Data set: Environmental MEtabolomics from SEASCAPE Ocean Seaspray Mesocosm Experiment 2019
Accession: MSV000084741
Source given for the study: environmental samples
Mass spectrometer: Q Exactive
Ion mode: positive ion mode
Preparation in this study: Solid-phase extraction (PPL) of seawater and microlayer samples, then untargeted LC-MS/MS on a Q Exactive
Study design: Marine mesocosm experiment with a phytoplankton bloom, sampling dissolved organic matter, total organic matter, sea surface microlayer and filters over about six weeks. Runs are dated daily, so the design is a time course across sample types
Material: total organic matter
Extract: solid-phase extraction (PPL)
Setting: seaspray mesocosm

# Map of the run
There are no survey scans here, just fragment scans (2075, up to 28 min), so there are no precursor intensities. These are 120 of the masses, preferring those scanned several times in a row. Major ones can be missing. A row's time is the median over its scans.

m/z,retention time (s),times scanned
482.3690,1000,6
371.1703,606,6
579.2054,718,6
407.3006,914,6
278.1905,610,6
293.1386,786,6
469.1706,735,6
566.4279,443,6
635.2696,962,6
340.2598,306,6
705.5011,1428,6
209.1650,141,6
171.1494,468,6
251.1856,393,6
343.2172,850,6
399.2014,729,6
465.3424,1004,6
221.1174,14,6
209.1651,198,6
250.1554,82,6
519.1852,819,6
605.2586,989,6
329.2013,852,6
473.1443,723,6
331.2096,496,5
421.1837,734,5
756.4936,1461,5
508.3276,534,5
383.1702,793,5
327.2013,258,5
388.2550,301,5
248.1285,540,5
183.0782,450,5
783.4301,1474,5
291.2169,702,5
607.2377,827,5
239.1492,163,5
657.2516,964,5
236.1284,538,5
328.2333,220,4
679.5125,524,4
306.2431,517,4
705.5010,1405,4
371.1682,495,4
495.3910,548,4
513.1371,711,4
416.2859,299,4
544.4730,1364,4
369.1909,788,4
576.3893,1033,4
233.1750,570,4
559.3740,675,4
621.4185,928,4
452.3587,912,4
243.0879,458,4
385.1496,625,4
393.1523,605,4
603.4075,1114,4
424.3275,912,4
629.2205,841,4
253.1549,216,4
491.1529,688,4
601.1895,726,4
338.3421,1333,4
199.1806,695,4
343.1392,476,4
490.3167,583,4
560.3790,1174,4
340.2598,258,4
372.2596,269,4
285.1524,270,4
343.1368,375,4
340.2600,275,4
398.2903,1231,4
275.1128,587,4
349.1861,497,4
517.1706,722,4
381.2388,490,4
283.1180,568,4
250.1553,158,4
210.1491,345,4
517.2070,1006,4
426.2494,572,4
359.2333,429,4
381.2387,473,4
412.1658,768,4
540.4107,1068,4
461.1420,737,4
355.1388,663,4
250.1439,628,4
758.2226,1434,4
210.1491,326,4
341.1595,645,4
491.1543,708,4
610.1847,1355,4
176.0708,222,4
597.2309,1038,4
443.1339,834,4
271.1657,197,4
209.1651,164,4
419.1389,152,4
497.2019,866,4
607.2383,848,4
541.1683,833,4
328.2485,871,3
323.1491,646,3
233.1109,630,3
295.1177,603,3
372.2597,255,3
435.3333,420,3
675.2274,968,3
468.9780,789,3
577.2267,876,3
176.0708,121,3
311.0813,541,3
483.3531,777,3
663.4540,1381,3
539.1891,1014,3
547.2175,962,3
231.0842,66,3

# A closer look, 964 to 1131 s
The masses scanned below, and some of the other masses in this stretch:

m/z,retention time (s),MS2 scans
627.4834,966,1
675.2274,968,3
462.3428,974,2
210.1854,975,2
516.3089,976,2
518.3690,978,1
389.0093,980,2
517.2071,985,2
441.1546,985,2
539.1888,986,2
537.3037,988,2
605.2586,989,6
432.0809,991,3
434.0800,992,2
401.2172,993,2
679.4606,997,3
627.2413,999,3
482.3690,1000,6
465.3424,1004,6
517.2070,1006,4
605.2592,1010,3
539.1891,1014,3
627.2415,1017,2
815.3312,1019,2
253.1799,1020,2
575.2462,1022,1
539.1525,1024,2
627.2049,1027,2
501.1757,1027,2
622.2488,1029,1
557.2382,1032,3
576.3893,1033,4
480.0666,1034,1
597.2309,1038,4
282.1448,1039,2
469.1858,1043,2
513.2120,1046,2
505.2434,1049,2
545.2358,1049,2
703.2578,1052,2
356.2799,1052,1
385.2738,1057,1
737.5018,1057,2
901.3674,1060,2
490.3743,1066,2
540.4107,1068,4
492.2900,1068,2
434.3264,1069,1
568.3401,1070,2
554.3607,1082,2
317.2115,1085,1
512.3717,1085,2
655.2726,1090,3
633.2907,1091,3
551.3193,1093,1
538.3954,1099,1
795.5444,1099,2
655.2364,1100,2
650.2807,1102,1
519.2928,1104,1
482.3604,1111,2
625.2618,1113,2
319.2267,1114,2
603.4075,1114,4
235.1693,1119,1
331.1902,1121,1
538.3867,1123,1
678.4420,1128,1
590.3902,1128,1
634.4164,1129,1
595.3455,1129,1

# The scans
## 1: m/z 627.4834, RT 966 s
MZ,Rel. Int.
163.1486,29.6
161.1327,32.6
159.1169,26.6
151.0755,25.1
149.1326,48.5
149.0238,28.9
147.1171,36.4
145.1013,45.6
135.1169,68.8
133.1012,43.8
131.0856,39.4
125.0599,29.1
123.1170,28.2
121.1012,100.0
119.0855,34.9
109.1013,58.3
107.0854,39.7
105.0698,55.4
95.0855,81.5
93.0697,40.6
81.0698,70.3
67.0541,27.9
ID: Likely formula C36H66O8 ([M+H]+, ion C36H67O8+).

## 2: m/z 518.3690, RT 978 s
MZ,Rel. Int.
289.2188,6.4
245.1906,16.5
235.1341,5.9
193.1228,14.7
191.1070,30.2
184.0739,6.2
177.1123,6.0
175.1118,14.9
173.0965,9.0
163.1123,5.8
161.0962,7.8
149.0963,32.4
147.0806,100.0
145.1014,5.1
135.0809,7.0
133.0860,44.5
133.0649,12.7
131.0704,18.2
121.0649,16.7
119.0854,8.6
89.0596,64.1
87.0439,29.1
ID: Likely formula C27H48O8 ([M+NH4]+, ion C27H52NO8+).

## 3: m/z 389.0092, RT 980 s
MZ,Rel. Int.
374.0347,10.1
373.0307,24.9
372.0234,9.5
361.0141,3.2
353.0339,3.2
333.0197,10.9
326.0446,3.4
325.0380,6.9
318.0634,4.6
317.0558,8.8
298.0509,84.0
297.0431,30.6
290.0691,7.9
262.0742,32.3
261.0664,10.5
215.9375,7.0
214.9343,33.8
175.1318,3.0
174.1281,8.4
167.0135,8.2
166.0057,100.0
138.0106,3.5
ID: Likely formula C18H10Cl2N2O4 ([M+H]+, ion C18H11Cl2N2O4+).

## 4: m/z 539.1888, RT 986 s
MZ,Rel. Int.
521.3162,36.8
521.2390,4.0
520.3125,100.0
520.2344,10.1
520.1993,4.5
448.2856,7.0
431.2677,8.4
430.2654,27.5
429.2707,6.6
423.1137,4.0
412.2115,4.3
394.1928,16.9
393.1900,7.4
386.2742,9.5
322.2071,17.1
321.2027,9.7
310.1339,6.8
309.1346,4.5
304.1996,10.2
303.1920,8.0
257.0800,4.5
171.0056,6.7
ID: Best ion formula, uncertain: C27H32NaO10+. This scan alone may not settle the call. Some main peaks are unassigned, so the spectrum may be mixed.

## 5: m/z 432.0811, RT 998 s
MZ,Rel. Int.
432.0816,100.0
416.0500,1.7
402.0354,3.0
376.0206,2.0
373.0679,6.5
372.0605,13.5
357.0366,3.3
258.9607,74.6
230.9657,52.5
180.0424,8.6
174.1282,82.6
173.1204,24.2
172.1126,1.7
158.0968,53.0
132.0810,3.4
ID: Losses from the precursor: C2H4O2 to 372.0605. Likely formula C21H22BrNO4 ([M+H]+, ion C21H23BrNO4+).

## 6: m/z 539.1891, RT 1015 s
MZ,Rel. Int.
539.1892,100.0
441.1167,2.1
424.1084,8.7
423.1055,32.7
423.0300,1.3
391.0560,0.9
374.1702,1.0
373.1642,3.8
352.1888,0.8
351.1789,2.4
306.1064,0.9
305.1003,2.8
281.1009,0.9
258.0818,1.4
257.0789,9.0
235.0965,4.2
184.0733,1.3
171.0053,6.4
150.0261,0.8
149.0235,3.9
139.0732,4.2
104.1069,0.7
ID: Likely formula C27H32O10 ([M+Na]+, ion C27H32NaO10+).

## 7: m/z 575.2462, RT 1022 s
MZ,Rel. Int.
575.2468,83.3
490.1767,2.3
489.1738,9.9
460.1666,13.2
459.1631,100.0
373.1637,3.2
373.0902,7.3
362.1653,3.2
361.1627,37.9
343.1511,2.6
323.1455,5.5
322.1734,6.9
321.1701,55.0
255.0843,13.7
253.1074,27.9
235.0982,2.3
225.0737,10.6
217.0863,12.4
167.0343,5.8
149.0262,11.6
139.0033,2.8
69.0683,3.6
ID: Likely formula C28H40O11 ([M+Na]+, ion C28H40NaO11+).

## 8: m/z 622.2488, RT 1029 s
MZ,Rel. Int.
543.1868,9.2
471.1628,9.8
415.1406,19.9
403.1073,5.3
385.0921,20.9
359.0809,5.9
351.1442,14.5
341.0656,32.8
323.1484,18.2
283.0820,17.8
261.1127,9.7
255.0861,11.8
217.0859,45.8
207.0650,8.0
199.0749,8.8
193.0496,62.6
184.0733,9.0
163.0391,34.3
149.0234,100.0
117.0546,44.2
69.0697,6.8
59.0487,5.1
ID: Likely formula C30H36O13 ([M+NH4]+, ion C30H40NO13+).

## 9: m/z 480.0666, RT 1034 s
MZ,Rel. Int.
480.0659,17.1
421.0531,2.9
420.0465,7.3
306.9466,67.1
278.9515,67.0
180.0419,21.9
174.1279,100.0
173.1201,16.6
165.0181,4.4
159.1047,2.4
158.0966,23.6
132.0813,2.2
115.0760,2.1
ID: By mass alone: 174.1279 C12H16N+, 158.0966 C11H12N+. Ranked ion formulas (unconfirmed): C18H20NNaO11P+ 0.30. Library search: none.

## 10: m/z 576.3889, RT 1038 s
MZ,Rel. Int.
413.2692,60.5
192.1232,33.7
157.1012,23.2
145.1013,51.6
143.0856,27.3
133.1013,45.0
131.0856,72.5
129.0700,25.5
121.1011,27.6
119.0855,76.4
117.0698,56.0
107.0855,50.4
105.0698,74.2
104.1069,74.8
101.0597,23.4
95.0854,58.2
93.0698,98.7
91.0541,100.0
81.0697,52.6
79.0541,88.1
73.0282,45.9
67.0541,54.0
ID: The ion is C33H54NO7+.

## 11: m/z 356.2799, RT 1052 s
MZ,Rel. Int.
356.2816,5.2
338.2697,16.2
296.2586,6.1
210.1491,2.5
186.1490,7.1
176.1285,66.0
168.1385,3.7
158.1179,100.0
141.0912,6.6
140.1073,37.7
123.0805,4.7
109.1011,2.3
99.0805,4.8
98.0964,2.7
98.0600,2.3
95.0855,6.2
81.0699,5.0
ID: Level 3: related to the [M+H]+ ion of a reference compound, CC(C)CC1NC(=O)CCCCCCCC(C)OC(=O)CC1O, with +C2H4 (+28.0313 Da). So [M+H]+ of C20H37NO4. The scaffold is a hypothesis.

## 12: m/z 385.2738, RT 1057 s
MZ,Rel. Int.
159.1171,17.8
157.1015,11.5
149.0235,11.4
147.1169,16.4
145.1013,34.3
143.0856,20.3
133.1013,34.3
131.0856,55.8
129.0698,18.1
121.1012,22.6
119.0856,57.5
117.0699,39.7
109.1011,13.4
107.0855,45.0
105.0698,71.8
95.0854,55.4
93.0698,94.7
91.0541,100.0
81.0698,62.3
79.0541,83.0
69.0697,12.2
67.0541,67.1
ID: The ion is C25H37O3+.

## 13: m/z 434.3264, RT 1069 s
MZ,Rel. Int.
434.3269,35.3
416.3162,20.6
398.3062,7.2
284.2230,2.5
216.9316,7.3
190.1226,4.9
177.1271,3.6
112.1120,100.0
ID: The ion is C26H44NO4+.

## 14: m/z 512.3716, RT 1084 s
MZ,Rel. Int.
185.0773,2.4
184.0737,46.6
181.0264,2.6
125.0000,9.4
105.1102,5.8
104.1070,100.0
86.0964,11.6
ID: The ion is C25H55NO7P+.

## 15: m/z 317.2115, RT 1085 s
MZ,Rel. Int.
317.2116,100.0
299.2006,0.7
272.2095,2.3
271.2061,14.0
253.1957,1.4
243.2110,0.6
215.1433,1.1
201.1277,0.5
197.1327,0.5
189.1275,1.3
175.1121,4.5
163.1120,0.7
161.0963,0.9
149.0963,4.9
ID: The ion is C20H29O3+.

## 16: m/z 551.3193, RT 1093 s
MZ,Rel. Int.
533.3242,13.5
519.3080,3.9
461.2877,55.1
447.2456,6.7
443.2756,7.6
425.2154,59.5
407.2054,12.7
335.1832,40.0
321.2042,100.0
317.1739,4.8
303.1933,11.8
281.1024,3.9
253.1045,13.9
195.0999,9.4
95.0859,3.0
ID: Likely formula C28H48O9 ([M+Na]+, ion C28H48NaO9+).

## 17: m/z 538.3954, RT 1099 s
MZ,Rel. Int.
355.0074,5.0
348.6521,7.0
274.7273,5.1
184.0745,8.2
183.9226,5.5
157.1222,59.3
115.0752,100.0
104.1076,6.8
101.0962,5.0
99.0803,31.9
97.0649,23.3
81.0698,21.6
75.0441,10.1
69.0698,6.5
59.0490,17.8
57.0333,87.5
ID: Likely formula C27H52O9 ([M+NH4]+, ion C27H56NO9+).

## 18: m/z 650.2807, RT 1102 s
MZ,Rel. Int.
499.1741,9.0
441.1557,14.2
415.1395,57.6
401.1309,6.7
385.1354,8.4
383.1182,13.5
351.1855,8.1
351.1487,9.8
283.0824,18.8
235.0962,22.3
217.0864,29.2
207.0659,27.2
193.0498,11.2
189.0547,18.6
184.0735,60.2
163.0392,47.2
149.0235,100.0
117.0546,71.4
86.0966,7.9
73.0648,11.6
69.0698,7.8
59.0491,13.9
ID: By mass alone: 117.0546 C5H9O3+, 86.0966 C5H12N+, 73.0648 C4H9O+, 69.0698 C5H9+, 59.0491 C3H7O+. Formula: undetermined. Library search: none.

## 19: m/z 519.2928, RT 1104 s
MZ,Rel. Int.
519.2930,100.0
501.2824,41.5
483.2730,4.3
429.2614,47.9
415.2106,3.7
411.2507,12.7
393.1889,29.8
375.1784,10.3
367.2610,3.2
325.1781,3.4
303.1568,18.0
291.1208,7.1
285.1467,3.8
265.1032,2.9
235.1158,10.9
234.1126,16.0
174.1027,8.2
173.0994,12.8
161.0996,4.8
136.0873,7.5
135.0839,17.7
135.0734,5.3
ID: Likely formula C27H44O8 ([M+Na]+, ion C27H44NaO8+).

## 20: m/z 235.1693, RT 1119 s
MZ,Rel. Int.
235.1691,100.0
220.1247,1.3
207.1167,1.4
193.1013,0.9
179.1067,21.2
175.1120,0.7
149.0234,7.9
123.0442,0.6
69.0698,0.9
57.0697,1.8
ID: Likely formula C15H22O2 ([M+H]+, ion C15H23O2+).
Structure candidates for C15H22O2 [M+H]+, most likely first:
- 3,5-Ditert-butyl-4-hydroxybenzaldehyde, CC(C)(C)c1cc(C=O)cc(C(C)(C)C)c1O, p=0.50
- 3,5-Di-tert-butylsalicylaldehyde, CC(C)(C)c1cc(C=O)c(O)c(C(C)(C)C)c1, p=0.18
- 3,5-Di-tert-butylbenzoic acid, CC(C)(C)c1cc(C(=O)O)cc(C(C)(C)C)c1, p=0.04
- other, p=0.28

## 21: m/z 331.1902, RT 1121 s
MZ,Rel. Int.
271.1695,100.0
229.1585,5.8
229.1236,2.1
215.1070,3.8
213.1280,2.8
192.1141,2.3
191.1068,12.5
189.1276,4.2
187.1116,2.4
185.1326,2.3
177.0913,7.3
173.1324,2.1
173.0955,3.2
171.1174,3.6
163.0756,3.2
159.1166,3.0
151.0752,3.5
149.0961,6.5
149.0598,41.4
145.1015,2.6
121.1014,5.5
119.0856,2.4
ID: The ion is C20H27O4+.

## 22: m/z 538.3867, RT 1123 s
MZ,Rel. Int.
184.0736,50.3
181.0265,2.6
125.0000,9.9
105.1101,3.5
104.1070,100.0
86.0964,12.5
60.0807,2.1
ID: Fragments are those of a lysophosphatidylcholine. Mass fits LPC 19:0, C27H56NO7P, as [M+H]+.

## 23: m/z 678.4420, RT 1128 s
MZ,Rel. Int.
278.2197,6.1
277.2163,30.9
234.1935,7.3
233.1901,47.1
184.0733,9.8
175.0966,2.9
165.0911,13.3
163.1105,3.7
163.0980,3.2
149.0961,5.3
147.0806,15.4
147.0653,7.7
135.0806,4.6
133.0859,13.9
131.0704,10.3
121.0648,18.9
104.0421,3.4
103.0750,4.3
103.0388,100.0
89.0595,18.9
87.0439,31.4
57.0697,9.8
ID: Likely formula C34H60O12 ([M+NH4]+, ion C34H64NO12+).
Structure candidates for C34H60O12 [M+NH4]+, most likely first:
- CC(C)(C)CC(C)(C)c1ccc(OCCOCCOCCOCCOCCOCCOCCOCCOCCOCC(=O)O)cc1 (in silico), p=0.13
- CCCCCCCCc1ccc(OCCOCCOCCOCCOCCOCCOCCOCCOCCOCC(=O)O)cc1, p=0.09
- other, p=0.78

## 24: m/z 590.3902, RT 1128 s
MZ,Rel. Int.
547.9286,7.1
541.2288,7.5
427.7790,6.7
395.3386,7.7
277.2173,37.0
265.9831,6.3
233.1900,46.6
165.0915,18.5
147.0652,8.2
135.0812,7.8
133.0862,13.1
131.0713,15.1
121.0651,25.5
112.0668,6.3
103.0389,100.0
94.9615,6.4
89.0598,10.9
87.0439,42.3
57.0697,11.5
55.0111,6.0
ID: Likely formula C30H52O10 ([M+NH4]+, ion C30H56NO10+). Likely class: Benzene and substituted derivatives.
Structure candidates for C30H52O10 [M+NH4]+, most likely first:
- CC(C)(C)CC(C)(C)c1ccc(OCCOCCOCCOCCOCCOCCOCCOCC(=O)O)cc1 (in silico), p=0.20
- CCCCCCCCc1ccc(OCCOCCOCCOCCOCCOCCOCCOCC(=O)O)cc1, p=0.08
- other, p=0.72

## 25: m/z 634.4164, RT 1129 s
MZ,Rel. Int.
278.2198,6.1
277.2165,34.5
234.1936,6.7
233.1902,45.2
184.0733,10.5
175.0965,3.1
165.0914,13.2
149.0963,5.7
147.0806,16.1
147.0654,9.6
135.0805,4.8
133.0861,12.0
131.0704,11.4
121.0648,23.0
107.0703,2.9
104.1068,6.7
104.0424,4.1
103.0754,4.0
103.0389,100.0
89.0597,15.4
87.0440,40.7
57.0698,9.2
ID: Likely formula C32H56O11 ([M+NH4]+, ion C32H60NO11+).
Structure candidates for C32H56O11 [M+NH4]+, most likely first:
- CC(C)(C)CC(C)(C)c1ccc(OCCOCCOCCOCCOCCOCCOCCOCCOCC(=O)O)cc1 (in silico), p=0.09
- CCCCCCCCc1ccccc1OCCOCCOCCOCCOCCOCCOCCOCCOCC(=O)O, p=0.06
- CCCCCCCCc1ccc(OCCOCCOCCOCCOCCOCCOCCOCCOCC(=O)O)cc1, p=0.03
- other, p=0.82

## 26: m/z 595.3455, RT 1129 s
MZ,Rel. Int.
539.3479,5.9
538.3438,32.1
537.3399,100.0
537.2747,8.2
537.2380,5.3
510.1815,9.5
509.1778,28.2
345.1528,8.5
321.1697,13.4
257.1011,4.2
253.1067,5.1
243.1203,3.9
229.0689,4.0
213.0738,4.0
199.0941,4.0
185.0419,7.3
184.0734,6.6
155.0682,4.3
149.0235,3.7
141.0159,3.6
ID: Comes out with scan 24, and together they fit one molecule, C30H52O10, as [M+NH4]+ there and [M+Na]+ here. So this ion is probably C30H52NaO10+.
Structure candidates for C30H52O10 [M+Na]+, most likely first:
- CCCCCCCCc1ccc(OCCOCCOCCOCCOCCOCCOCCOCC(=O)O)cc1, p=0.34
- CC(C)(C)CC(C)(C)c1ccc(OCCOCCOCCOCCOCCOCCOCCOCC(=O)O)cc1 (in silico), p=0.10
- other, p=0.56

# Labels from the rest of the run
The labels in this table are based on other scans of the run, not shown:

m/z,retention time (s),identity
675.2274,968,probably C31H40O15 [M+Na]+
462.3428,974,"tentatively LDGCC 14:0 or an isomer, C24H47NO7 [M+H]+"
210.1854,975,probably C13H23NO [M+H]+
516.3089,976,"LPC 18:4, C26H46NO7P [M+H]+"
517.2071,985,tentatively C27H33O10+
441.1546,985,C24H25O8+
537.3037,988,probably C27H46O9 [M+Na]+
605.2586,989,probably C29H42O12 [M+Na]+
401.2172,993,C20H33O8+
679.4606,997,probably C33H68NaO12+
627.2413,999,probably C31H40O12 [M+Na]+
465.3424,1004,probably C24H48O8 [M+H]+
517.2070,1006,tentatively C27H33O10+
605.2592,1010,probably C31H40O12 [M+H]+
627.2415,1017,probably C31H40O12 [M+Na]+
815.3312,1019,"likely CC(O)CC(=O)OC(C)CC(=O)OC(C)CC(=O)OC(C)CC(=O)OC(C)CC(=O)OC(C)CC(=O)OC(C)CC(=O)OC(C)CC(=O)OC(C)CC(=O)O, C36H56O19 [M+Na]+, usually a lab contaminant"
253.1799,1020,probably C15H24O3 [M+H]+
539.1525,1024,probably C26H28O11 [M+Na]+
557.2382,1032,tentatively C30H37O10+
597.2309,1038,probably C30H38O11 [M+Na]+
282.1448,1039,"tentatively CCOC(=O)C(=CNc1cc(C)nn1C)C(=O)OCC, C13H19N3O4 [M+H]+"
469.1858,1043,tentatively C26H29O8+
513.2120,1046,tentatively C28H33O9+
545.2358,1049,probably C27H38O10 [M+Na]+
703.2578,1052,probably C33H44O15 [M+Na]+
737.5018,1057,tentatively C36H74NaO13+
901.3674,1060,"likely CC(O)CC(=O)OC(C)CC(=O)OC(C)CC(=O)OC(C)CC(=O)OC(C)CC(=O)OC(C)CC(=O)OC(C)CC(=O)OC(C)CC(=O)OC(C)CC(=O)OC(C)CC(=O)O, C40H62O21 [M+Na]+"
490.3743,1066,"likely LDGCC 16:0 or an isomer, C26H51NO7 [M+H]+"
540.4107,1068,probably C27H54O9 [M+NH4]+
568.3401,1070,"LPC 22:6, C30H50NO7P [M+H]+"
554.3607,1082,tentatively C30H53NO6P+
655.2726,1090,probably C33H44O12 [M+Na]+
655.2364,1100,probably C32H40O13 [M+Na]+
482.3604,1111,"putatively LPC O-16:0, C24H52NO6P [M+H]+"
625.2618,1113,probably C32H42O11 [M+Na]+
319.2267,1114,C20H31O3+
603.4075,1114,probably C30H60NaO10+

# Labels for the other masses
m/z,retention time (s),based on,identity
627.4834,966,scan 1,probably C36H66O8 [M+H]+
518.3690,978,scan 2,probably C27H48O8 [M+NH4]+
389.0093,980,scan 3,probably C18H10Cl2N2O4 [M+H]+
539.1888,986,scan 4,tentatively C27H32NaO10+ (the spectrum may be mixed)
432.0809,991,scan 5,probably C21H22BrNO4 [M+H]+
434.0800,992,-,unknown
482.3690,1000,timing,probably [M+NH4]+ of the molecule that gives 465.3424 (C24H48O8)
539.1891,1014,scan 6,probably C27H32O10 [M+Na]+
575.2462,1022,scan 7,probably C28H40O11 [M+Na]+
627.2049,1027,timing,probably [M+Na]+ of the molecule that gives 622.2488 (C30H36O13)
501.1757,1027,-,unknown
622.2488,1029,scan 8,probably C30H36O13 [M+NH4]+
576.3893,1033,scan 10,C33H54NO7+
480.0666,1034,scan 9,unknown
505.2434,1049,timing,probably [M+H-H2O]+ of the molecule that gives 545.2358 (C27H38O10)
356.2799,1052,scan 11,probably C20H37NO4 [M+H]+
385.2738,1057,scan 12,C25H37O3+
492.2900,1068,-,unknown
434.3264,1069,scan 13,C26H44NO4+
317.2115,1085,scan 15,C20H29O3+
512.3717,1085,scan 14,C25H55NO7P+
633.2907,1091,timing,probably [M+H]+ of the molecule that gives 655.2726 (C33H44O12)
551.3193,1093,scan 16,probably C28H48O9 [M+Na]+
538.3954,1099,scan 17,probably C27H52O9 [M+NH4]+
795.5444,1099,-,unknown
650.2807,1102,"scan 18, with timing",probably [M+NH4]+ of the molecule that gives 655.2364 (C32H40O13)
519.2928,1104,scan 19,probably C27H44O8 [M+Na]+
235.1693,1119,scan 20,probably C15H22O2 [M+H]+
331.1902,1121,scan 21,C20H27O4+
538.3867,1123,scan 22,"LPC 19:0, C27H56NO7P [M+H]+"
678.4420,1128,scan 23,probably C34H60O12 [M+NH4]+
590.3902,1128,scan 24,probably C30H52O10 [M+NH4]+
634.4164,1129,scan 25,probably C32H56O11 [M+NH4]+
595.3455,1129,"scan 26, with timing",probably [M+Na]+ of the molecule that gives 590.3902 (C30H52O10)

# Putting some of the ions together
- At 1004 s, 2 masses probably come from one molecule, C24H48O8: 465.3424 [M+H]+ and 482.3690 [M+NH4]+.
- At 1029 s, 2 masses probably come from one molecule, C30H36O13: 622.2488 [M+NH4]+ and 627.2049 [M+Na]+.
- At 1049 s, 2 masses probably come from one molecule, C27H38O10: 545.2358 [M+Na]+ and 505.2434 [M+H-H2O]+.
- At 1090 s, 2 masses probably come from one molecule, C33H44O12: 655.2726 [M+Na]+ and 633.2907 [M+H]+.
- At 1100 s, 2 masses probably come from one molecule, C32H40O13: 655.2364 [M+Na]+ and 650.2807 [M+NH4]+.
- At 1128 s, 2 masses probably come from one molecule, C30H52O10: 590.3902 [M+NH4]+ and 595.3455 [M+Na]+.